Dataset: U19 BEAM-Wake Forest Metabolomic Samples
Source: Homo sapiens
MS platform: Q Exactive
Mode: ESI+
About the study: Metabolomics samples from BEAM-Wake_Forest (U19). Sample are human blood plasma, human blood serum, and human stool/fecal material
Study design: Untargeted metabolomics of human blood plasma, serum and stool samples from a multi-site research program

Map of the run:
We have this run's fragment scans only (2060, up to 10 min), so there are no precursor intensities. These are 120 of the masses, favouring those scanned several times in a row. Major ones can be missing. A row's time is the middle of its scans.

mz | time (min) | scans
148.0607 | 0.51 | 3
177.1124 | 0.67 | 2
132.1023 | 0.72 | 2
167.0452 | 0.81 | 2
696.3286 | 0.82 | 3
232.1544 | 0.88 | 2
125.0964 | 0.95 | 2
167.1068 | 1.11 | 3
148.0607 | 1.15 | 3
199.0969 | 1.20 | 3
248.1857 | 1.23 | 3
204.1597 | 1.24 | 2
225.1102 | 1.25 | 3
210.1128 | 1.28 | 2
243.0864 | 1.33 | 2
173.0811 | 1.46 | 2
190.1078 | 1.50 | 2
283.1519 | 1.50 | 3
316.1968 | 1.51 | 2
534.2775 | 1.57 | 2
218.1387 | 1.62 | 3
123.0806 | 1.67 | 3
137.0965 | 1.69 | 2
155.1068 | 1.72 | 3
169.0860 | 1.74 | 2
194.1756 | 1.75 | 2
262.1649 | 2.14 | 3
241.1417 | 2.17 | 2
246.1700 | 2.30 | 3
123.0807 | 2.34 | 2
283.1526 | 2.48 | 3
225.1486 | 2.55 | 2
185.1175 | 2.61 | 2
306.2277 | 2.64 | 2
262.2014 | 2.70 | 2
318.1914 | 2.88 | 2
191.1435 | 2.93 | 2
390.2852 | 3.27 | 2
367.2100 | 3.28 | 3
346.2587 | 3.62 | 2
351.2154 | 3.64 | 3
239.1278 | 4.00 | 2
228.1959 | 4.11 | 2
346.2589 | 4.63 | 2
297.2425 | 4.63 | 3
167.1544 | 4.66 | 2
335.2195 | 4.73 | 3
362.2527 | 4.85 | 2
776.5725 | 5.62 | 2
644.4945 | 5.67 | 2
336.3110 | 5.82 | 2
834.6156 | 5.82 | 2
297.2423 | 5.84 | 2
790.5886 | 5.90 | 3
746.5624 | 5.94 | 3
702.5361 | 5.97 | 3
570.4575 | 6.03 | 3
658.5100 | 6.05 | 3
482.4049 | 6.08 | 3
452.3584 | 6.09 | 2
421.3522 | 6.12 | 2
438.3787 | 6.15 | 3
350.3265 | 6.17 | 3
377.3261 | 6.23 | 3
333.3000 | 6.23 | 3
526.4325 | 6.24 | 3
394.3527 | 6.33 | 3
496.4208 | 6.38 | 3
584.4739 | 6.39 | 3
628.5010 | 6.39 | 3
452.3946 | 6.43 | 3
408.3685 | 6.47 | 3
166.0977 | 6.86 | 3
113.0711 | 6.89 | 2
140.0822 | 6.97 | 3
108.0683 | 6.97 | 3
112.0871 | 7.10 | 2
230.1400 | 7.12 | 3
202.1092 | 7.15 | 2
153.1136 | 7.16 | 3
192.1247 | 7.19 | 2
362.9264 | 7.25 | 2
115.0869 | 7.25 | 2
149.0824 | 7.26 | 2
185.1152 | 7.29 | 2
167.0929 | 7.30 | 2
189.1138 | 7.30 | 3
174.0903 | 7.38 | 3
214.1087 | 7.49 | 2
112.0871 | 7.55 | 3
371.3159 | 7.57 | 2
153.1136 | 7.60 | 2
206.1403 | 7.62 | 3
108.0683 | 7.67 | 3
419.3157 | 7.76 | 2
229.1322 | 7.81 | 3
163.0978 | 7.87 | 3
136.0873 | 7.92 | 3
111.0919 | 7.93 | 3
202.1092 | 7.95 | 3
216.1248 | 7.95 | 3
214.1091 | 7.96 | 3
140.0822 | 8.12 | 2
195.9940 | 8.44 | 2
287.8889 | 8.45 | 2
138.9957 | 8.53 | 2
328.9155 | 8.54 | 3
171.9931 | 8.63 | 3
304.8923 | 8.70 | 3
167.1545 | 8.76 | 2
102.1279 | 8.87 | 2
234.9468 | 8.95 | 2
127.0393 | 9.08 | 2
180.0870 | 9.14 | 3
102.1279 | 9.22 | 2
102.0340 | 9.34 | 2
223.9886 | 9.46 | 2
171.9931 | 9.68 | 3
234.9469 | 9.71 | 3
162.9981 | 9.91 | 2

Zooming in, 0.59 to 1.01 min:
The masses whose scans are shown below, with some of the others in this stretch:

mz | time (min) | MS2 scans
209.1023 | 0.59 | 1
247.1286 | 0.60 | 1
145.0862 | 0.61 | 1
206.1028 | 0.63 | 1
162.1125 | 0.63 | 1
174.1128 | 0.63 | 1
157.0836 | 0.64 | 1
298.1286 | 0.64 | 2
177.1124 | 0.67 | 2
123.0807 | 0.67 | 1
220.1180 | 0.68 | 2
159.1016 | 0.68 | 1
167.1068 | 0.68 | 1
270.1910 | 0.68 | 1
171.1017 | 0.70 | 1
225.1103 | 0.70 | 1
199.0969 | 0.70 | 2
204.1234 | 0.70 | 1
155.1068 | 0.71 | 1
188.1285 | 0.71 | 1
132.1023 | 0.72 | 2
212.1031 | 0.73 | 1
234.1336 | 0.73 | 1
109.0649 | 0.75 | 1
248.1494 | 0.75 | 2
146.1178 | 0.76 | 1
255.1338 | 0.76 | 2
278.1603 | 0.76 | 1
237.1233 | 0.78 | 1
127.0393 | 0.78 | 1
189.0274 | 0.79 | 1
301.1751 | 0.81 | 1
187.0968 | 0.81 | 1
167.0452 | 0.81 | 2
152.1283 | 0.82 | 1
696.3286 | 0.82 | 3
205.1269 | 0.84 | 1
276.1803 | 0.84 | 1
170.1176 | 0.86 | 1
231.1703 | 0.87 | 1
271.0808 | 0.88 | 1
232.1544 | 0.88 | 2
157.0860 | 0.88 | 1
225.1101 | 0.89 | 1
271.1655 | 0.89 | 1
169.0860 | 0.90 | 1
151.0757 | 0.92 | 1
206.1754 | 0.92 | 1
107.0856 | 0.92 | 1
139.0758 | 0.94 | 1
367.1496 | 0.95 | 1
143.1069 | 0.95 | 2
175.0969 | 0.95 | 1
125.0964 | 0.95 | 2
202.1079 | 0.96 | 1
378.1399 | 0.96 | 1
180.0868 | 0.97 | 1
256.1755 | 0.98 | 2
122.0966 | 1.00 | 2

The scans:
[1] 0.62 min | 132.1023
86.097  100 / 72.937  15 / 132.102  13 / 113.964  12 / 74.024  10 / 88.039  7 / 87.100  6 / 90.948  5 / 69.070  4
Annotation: Ion formula C6H14NO2+; adduct and structure open. May be an in-source fragment. (p = 1.00).
Assigned peaks:
132.102: C6H14NO2+ (precursor)
88.039: C3H6NO2+ (loss of C3H8)
86.097: C5H12N+ (loss of CH2O2)
74.024: C2H4NO2+ (loss of C4H10)
69.070: C5H9+ (loss of CH5NO2)

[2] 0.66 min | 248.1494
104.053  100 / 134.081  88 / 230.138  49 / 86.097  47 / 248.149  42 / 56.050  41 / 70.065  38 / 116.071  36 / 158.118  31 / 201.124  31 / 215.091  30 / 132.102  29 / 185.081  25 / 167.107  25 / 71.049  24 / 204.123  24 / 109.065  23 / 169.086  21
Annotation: Ion formula probably C11H22NO5+. (p = 0.63).
Assigned peaks:
248.149: C11H22NO5+ (precursor)
230.138: C11H20NO4+ (loss of H2O)
204.123: C9H18NO4+ (loss of C2H4O)
185.081: C9H13O4+
169.086: C9H13O3+
167.107: C10H15O2+
158.118: C8H16NO2+ (loss of C3H6O3)
134.081: C5H12NO3+
132.102: C6H14NO2+
116.071: C5H10NO2+
109.065: C7H9O+
86.097: C5H12N+
71.049: C4H7O+
70.065: C4H8N+
56.050: C3H6N+

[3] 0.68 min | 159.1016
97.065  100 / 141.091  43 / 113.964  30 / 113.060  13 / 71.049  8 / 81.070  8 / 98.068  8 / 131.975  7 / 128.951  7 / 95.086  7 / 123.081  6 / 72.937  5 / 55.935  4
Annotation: Ion C8H15O3+, likely [M+H]+ of C8H14O3; structure open. (p = 0.93).
Assigned peaks:
141.091: C8H13O2+ (loss of H2O)
123.081: C8H11O+ (loss of 2 H2O)
113.060: C6H9O2+ (loss of C2H6O)
97.065: C6H9O+ (loss of C2H6O2)
95.086: C7H11+ (loss of CH2O2 + H2O)
81.070: C6H9+ (loss of C2H6O3)
71.049: C4H7O+ (loss of C4H8O2)

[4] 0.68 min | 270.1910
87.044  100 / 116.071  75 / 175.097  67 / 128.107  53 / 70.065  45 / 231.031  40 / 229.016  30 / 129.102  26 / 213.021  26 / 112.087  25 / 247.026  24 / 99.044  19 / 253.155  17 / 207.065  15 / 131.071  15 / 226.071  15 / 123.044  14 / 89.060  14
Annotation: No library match. No confident formula. Low-mass fragments fit 129.102 C6H13N2O+, 112.087 C5H10N3+, 70.065 C4H8N+. Possible markers: 70.065 (proline immonium).

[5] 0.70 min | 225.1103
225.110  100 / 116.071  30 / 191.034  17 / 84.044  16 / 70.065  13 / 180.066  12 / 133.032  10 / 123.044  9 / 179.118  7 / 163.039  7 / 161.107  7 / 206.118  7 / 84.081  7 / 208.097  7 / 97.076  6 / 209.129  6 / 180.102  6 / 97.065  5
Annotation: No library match. No confident formula. Low-mass fragments fit 161.107 C10H13N2+, 116.071 C5H10NO2+, 97.076 C5H9N2+, 97.065 C6H9O+, 84.081 C5H10N+, 70.065 C4H8N+. Possible markers: 84.081 (lysine or pipecolate immonium), 70.065 (proline immonium).

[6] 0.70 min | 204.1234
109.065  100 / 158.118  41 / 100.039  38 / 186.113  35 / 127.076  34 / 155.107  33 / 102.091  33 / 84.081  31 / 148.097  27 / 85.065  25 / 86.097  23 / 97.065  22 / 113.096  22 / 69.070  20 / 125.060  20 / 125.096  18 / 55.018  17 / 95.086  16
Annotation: Ion formula C9H18NO4+; adduct and structure open. (p = 0.96).
Assigned peaks:
186.113: C9H16NO3+ (loss of H2O)
158.118: C8H16NO2+ (loss of CH2O2)
148.097: C6H14NO3+ (loss of C3H4O)
127.076: C7H11O2+ (loss of C2H7NO2)
125.096: C8H13O+ (loss of CH5NO3)
125.060: C7H9O2+
113.096: C7H13O+ (loss of C2H5NO3)
109.065: C7H9O+
102.091: C5H12NO+
100.039: C4H6NO2+
97.065: C6H9O+
95.086: C7H11+
86.097: C5H12N+
85.065: C5H9O+
84.081: C5H10N+
69.070: C5H9+
55.018: C3H3O+

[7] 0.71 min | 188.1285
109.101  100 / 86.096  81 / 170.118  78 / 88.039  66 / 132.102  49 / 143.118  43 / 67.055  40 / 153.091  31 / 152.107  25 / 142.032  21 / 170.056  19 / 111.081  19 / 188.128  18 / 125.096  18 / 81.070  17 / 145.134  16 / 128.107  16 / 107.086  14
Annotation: Ion C9H18NO3+, likely [M+H]+ of C9H17NO3; structure open. (p = 0.79).
Assigned peaks:
188.128: C9H18NO3+ (precursor)
170.118: C9H16NO2+ (loss of H2O)
153.091: C9H13O2+ (loss of H2O + NH3)
152.107: C9H14NO+ (loss of 2 H2O)
132.102: C6H14NO2+ (loss of C3H4O)
128.107: C7H14NO+ (loss of C2H4O2)
125.096: C8H13O+ (loss of CH5NO2)
111.081: C7H11O+ (loss of C2H7NO2)
109.101: C8H13+ (loss of CH5NO3)
107.086: C8H11+
88.039: C3H6NO2+
86.096: C5H12N+
81.070: C6H9+
67.055: C5H7+

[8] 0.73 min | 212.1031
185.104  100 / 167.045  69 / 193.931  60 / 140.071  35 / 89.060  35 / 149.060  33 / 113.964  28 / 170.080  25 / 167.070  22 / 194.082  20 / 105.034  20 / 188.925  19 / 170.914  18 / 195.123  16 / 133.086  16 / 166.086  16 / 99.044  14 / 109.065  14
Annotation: Ion formula probably C9H14N3O3+. Another ion of the same compound would help confirm this.

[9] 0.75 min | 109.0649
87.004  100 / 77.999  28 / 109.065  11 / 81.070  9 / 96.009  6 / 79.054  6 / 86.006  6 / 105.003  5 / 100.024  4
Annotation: Ion formula C7H9O+; adduct and structure open. Another ion of the same compound would help confirm this. Much of the strong signal is not assigned to this ion.

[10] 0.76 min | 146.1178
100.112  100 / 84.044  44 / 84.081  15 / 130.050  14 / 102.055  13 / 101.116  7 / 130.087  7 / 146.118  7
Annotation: Ion formula C7H16NO2+; adduct and structure open. (p = 1.00).
Assigned peaks:
146.118: C7H16NO2+ (precursor)
130.087: C6H12NO2+ (loss of CH4)
102.055: C4H8NO2+ (loss of C3H8)
100.112: C6H14N+ (loss of CH2O2)
84.081: C5H10N+ (loss of C2H6O2)
84.044: C4H6NO+

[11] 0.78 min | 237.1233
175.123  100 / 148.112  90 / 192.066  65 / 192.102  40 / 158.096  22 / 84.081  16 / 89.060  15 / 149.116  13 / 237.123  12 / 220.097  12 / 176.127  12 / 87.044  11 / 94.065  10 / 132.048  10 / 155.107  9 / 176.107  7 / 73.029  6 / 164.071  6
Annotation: Ion formula C12H17N2O3+; adduct and structure open. (p = 0.98).
Structure candidates for C12H18N2O4 [M+H-H2O]+, most likely first:
0.15 pyrraline, NC(CCCCn1c(C=O)ccc1CO)C(=O)O
0.85 something else
Assigned peaks:
237.123: C12H17N2O3+ (precursor)
220.097: C12H14NO3+ (loss of NH3)
192.102: C11H14NO2+ (loss of CH3NO)
192.066: C10H10NO3+ (loss of C2H7N)
176.107: C11H14NO+ (loss of CH3NO2)
175.123: C11H15N2+ (loss of CH2O3)
164.071: C9H10NO2+ (loss of C3H7NO)
158.096: C11H12N+ (loss of CH5NO3)
155.107: C9H15O2+ (loss of C3H2N2O)
148.112: C10H14N+ (loss of C2H3NO3)
94.065: C6H8N+
87.044: C4H7O2+
84.081: C5H10N+
73.029: C3H5O2+

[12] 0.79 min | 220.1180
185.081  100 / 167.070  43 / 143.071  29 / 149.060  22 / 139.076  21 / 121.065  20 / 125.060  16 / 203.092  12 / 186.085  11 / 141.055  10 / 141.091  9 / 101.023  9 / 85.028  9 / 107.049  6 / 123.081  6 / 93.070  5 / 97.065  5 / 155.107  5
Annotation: Ion formula C9H18NO5+; adduct and structure open. (p = 1.00).
Assigned peaks:
203.092: C9H15O5+ (loss of NH3)
185.081: C9H13O4+ (loss of H2O + NH3)
167.070: C9H11O3+ (loss of 2 H2O + NH3)
149.060: C9H9O2+
143.071: C7H11O3+ (loss of C2H7NO2)
141.091: C8H13O2+ (loss of CH5NO3)
141.055: C7H9O3+
139.076: C8H11O2+
125.060: C7H9O2+
123.081: C8H11O+
121.065: C8H9O+
107.049: C7H7O+
101.023: C4H5O3+
97.065: C6H9O+
93.070: C7H9+
85.028: C4H5O2+

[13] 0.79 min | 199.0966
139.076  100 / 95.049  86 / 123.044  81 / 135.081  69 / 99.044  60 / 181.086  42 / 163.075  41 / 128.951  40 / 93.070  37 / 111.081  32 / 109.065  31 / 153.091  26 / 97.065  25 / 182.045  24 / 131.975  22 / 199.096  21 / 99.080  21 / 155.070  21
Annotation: Ion formula C10H15O4+; adduct and structure open. (p = 1.00).
Assigned peaks:
199.096: C10H15O4+ (precursor)
181.086: C10H13O3+ (loss of H2O)
163.075: C10H11O2+ (loss of 2 H2O)
155.070: C8H11O3+ (loss of C2H4O)
153.091: C9H13O2+ (loss of CH2O2)
139.076: C8H11O2+ (loss of C2H4O2)
135.081: C9H11O+ (loss of CH2O2 + H2O)
123.044: C7H7O2+ (loss of C3H8O2)
111.081: C7H11O+ (loss of C3H4O3)
109.065: C7H9O+ (loss of C3H6O3)
99.080: C6H11O+
99.044: C5H7O2+
97.065: C6H9O+
95.049: C6H7O+
93.070: C7H9+

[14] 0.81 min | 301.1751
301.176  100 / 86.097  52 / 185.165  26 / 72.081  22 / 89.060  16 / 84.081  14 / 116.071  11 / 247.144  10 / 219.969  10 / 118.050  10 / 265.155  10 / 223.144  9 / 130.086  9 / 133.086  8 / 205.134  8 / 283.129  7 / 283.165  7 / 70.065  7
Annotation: Ion formula C14H25N2O5+; adduct and structure open. (p = 0.98).
Assigned peaks:
301.176: C14H25N2O5+ (precursor)
283.165: C14H23N2O4+ (loss of H2O)
265.155: C14H21N2O3+ (loss of 2 H2O)
247.144: C14H19N2O2+ (loss of 3 H2O)
223.144: C12H19N2O2+ (loss of C2H6O3)
205.134: C12H17N2O+
185.165: C10H21N2O+
133.086: C6H13O3+
130.086: C6H12NO2+
118.050: C4H8NO3+
116.071: C5H10NO2+
89.060: C4H9O2+
86.097: C5H12N+
84.081: C5H10N+
72.081: C4H10N+
70.065: C4H8N+

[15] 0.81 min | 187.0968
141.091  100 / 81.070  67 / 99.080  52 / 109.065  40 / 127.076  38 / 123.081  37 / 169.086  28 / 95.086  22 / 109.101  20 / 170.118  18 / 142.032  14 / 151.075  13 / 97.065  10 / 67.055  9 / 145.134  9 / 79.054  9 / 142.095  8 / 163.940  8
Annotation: Ion formula C9H15O4+; adduct and structure open. (p = 1.00).
Assigned peaks:
169.086: C9H13O3+ (loss of H2O)
151.075: C9H11O2+ (loss of 2 H2O)
141.091: C8H13O2+ (loss of CH2O2)
127.076: C7H11O2+ (loss of C2H4O2)
123.081: C8H11O+ (loss of CH2O2 + H2O)
109.101: C8H13+ (loss of CH2O4)
109.065: C7H9O+ (loss of C2H6O3)
99.080: C6H11O+ (loss of C3H4O3)
97.065: C6H9O+ (loss of C3H6O3)
95.086: C7H11+ (loss of C2H4O4)
81.070: C6H9+
79.054: C6H7+
67.055: C5H7+

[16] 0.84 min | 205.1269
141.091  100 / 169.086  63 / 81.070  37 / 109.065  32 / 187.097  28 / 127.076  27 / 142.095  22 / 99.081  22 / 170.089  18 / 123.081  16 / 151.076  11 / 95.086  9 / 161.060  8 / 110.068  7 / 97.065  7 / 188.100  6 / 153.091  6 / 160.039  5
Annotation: Ion C9H18NO4+, likely [M+NH4]+ of C9H14O4; structure open. What was isolated is the M+1 isotope of that ion. (p = 0.83)

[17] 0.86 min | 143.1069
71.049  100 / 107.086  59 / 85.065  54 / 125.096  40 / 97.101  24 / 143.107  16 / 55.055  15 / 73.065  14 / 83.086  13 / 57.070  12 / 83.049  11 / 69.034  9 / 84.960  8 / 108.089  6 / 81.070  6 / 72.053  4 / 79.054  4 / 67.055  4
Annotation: Ion formula C8H15O2+; adduct and structure open. (p = 1.00).
Assigned peaks:
143.107: C8H15O2+ (precursor)
125.096: C8H13O+ (loss of H2O)
107.086: C8H11+ (loss of 2 H2O)
97.101: C7H13+ (loss of CH2O2)
85.065: C5H9O+ (loss of C3H6O)
83.086: C6H11+ (loss of C2H4O2)
83.049: C5H7O+ (loss of C3H8O)
81.070: C6H9+ (loss of C2H6O2)
79.054: C6H7+
73.065: C4H9O+ (loss of C4H6O)
71.049: C4H7O+ (loss of C4H8O)
69.034: C4H5O+ (loss of C4H10O)
67.055: C5H7+ (loss of C3H8O2)
57.070: C4H9+ (loss of C4H6O2)
55.055: C4H7+ (loss of C4H8O2)

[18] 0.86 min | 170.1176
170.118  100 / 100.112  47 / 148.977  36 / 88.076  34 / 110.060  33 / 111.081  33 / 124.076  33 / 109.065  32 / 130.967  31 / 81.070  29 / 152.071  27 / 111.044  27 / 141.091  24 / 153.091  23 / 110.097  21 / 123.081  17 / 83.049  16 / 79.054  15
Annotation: Ion formula C9H16NO2+; adduct and structure open. (p = 0.99).
Assigned peaks:
170.118: C9H16NO2+ (precursor)
153.091: C9H13O2+ (loss of NH3)
141.091: C8H13O2+ (loss of CH3N)
124.076: C7H10NO+ (loss of C2H6O)
123.081: C8H11O+ (loss of CH5NO)
111.081: C7H11O+ (loss of C2H5NO)
111.044: C6H7O2+ (loss of C3H9N)
110.097: C7H12N+ (loss of C2H4O2)
110.060: C6H8NO+ (loss of C3H8O)
109.065: C7H9O+ (loss of C2H7NO)
100.112: C6H14N+ (loss of C3H2O2)
88.076: C4H10NO+ (loss of C5H6O)
83.049: C5H7O+ (loss of C4H9NO)
81.070: C6H9+ (loss of C3H7NO2)
79.054: C6H7+ (loss of C3H9NO2)

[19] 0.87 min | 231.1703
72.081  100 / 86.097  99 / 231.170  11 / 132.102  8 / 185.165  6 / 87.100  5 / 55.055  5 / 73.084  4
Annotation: ValylIsoleucine, C11H22N2O3, [M+H]+, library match (level 2). SMILES OC(=O)C(NC(=O)C(N)C(C)C)C(C)CC Could also be Leucylvaline (CC(C)CC(N)C(=O)NC(C(=O)O)C(C)C).
Assigned peaks:
231.170: C11H23N2O3+ (precursor)
185.165: C10H21N2O+ (loss of CH2O2)
132.102: C6H14NO2+ (loss of C5H9NO)
86.097: C5H12N+
72.081: C4H10N+
55.055: C4H7+

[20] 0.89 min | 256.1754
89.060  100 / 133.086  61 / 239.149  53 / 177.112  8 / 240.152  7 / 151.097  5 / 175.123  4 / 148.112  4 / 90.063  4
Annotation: pentaethylene glycol, OCCOCCOCCOCCOCCO; C10H22O6, [M+NH4]+. No standard was run. (p = 0.91).
Structure candidates for C10H22O6 [M+NH4]+, most likely first:
0.91 pentaethylene glycol, OCCOCCOCCOCCOCCO
0.09 something else
Assigned peaks:
239.149: C10H23O6+ (loss of NH3)
177.112: C8H17O4+ (piece *CCOCCOCCOCCO)
151.097: C6H15O4+ (piece *OCCOCCOCCO)
133.086: C6H13O3+ (piece *CCOCCOCCO)
89.060: C4H9O2+ (piece *CCOCCO)

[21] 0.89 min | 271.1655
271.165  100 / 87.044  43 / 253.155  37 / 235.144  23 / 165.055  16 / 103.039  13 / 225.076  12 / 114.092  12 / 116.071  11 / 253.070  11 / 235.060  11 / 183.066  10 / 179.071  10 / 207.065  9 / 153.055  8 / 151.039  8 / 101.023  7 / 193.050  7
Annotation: Ion formula probably C13H23N2O4+. Another ion of the same compound would help confirm this. (p = 0.80).
Assigned peaks:
271.165: C13H23N2O4+ (precursor)
253.155: C13H21N2O3+ (loss of H2O)
235.144: C13H19N2O2+ (loss of 2 H2O)
183.066: C9H11O4+ (loss of C4H12N2)
179.071: C10H11O3+
153.055: C8H9O3+
116.071: C5H10NO2+
114.092: C6H12NO+
103.039: C4H7O3+
101.023: C4H5O3+
87.044: C4H7O2+

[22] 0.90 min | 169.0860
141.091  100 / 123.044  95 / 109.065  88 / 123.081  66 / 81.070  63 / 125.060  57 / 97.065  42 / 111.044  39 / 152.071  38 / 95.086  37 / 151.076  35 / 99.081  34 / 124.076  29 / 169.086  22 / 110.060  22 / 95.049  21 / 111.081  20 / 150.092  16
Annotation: Ion formula C9H13O3+; adduct and structure open. (p = 1.00).
Assigned peaks:
169.086: C9H13O3+ (precursor)
151.076: C9H11O2+ (loss of H2O)
141.091: C8H13O2+ (loss of CO)
125.060: C7H9O2+ (loss of C2H4O)
123.081: C8H11O+ (loss of CH2O2)
123.044: C7H7O2+ (loss of C2H6O)
111.081: C7H11O+ (loss of C2H2O2)
111.044: C6H7O2+ (loss of C3H6O)
109.065: C7H9O+ (loss of C2H4O2)
99.081: C6H11O+ (loss of C3H2O2)
97.065: C6H9O+ (loss of C3H4O2)
95.086: C7H11+ (loss of C2H2O3)
95.049: C6H7O+ (loss of C3H6O2)
81.070: C6H9+ (loss of C3H4O3)

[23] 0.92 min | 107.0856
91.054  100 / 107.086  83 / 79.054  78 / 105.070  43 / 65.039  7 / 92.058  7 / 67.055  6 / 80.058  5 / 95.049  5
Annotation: Ion formula C8H11+; adduct and structure open. (p = 1.00).
Assigned peaks:
107.086: C8H11+ (precursor)
91.054: C7H7+ (loss of CH4)
79.054: C6H7+ (loss of C2H4)
67.055: C5H7+ (loss of C3H4)
65.039: C5H5+ (loss of C3H6)

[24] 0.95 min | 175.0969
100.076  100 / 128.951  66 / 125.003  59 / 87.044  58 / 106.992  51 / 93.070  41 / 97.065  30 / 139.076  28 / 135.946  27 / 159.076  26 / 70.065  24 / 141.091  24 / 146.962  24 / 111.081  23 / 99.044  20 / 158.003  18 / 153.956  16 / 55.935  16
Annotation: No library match. No confident formula. Precursor loses 2 H2O to 139.076, CH2O2 + H2O to 111.081. Low-mass fragments fit 159.076 C6H11N2O3+, 141.091 C8H13O2+, 111.081 C7H11O+, 100.076 C5H10NO+, 99.044 C5H7O2+, 97.065 C6H9O+, 87.044 C4H7O2+, 70.065 C4H8N+. Possible markers: 70.065 (proline immonium).

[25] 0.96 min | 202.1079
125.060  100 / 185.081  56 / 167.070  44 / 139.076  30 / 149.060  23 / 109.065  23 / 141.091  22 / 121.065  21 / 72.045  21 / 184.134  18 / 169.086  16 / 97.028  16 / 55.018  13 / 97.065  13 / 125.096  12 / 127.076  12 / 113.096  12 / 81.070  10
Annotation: Ion formula C9H16NO4+; adduct and structure open. (p = 1.00).
Assigned peaks:
185.081: C9H13O4+ (loss of NH3)
167.070: C9H11O3+ (loss of H2O + NH3)
149.060: C9H9O2+ (loss of 2 H2O + NH3)
141.091: C8H13O2+ (loss of CH3NO2)
139.076: C8H11O2+ (loss of CH5NO2)
127.076: C7H11O2+ (loss of C2H5NO2)
125.096: C8H13O+ (loss of CH3NO3)
125.060: C7H9O2+ (loss of C2H7NO2)
121.065: C8H9O+
113.096: C7H13O+ (loss of C2H3NO3)
109.065: C7H9O+ (loss of C2H7NO3)
97.065: C6H9O+
97.028: C5H5O2+
81.070: C6H9+
55.018: C3H3O+

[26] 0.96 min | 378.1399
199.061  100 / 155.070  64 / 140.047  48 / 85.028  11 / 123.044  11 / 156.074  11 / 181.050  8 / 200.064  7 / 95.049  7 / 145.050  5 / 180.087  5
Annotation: Glucosyringic acid, COc1cc(C(=O)O)cc(OC)c1OC1OC(CO)C(O)C(O)C1O or a close isomer (C15H20O10, [M+NH4]+). (p = 0.93).
Structure candidates for C15H20O10 [M+NH4]+, most likely first:
0.40 Glucosyringic acid, COc1cc(C(=O)O)cc(OC)c1OC1OC(CO)C(O)C(O)C1O
0.12 Benzoic acid + 1O, 2MeO, O-Hex, COc1cc(C(=O)OC2OC(CO)C(O)C(O)C2O)cc(OC)c1O
0.48 something else
Assigned peaks:
199.061: C9H11O5+
181.050: C9H9O4+
180.087: C6H14NO5+
155.070: C8H11O3+
145.050: C6H9O4+
140.047: C7H8O3+•
123.044: C7H7O2+
95.049: C6H7O+
85.028: C4H5O2+

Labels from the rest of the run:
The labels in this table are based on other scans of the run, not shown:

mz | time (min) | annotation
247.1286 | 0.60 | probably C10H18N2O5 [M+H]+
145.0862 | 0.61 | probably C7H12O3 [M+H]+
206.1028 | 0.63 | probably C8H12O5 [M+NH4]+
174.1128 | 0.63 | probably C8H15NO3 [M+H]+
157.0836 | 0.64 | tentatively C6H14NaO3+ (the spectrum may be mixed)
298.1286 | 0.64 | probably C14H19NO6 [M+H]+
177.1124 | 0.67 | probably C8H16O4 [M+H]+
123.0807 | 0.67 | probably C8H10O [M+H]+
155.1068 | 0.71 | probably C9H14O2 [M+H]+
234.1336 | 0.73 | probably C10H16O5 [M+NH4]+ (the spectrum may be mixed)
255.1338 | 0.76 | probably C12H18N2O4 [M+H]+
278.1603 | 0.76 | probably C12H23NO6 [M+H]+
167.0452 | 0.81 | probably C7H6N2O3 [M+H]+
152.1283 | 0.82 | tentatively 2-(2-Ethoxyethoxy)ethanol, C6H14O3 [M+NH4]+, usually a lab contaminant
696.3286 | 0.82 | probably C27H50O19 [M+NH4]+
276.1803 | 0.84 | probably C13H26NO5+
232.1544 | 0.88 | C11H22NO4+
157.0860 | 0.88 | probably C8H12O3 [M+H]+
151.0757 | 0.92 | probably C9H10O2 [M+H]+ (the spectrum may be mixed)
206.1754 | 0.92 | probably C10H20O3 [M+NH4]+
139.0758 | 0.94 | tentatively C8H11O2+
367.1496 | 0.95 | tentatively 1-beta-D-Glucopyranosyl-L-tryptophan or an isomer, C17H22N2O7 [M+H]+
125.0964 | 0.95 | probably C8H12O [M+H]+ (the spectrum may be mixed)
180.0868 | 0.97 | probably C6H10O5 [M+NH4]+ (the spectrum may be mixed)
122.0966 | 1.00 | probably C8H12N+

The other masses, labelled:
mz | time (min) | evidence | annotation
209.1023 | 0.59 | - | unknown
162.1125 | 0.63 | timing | probably [M+NH4]+ of the molecule that gives 145.0862 (C7H12O3)
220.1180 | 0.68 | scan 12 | C9H18NO5+
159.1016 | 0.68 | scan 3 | probably C8H14O3 [M+H]+
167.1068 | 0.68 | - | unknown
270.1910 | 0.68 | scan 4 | unknown
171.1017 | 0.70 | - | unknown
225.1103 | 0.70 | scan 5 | unknown
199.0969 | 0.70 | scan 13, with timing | probably [M+H-H2O]+ of the molecule that gives 234.1336 (C10H16O5)
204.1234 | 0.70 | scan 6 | C9H18NO4+
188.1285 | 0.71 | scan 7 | probably C9H17NO3 [M+H]+
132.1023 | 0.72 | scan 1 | C6H14NO2+
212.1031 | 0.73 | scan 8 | tentatively C9H14N3O3+
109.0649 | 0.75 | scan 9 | probably C7H9O+ (the spectrum may be mixed)
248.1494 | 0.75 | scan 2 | tentatively C11H22NO5+
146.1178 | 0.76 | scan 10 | C7H16NO2+
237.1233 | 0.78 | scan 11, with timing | probably [M+H-H2O]+ of the molecule that gives 255.1338 (C12H18N2O4)
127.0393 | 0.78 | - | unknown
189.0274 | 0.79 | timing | probably [M+Na]+ of the molecule that gives 167.0452 (C7H6N2O3)
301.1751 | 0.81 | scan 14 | C14H25N2O5+
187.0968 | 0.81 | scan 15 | C9H15O4+
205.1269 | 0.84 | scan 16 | perhaps an isotope peak of C9H18NO4+
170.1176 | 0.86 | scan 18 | C9H16NO2+
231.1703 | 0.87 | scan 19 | putatively ValylIsoleucine or an isomer, C11H22N2O3 [M+H]+
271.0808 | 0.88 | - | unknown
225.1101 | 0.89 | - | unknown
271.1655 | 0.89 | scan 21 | tentatively C13H23N2O4+
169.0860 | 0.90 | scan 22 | C9H13O3+
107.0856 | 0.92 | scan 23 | C8H11+
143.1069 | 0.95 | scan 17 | C8H15O2+
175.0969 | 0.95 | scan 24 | unknown
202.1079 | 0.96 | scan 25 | C9H16NO4+
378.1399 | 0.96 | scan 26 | Glucosyringic acid or an isomer, C15H20O10 [M+NH4]+
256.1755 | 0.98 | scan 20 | pentaethylene glycol, C10H22O6 [M+NH4]+, usually a lab contaminant

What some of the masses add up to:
- At 0.61 min, 2 masses probably come from one molecule, C7H12O3: 145.0862 [M+H]+ and 162.1125 [M+NH4]+.
- At 0.73 min, 2 masses probably come from one molecule, C10H16O5: 234.1336 [M+NH4]+ and 199.0969 [M+H-H2O]+.
- At 0.76 min, 2 masses probably come from one molecule, C12H18N2O4: 255.1338 [M+H]+ and 237.1233 [M+H-H2O]+.
- At 0.81 min, 2 masses probably come from one molecule, C7H6N2O3: 167.0452 [M+H]+ and 189.0274 [M+Na]+.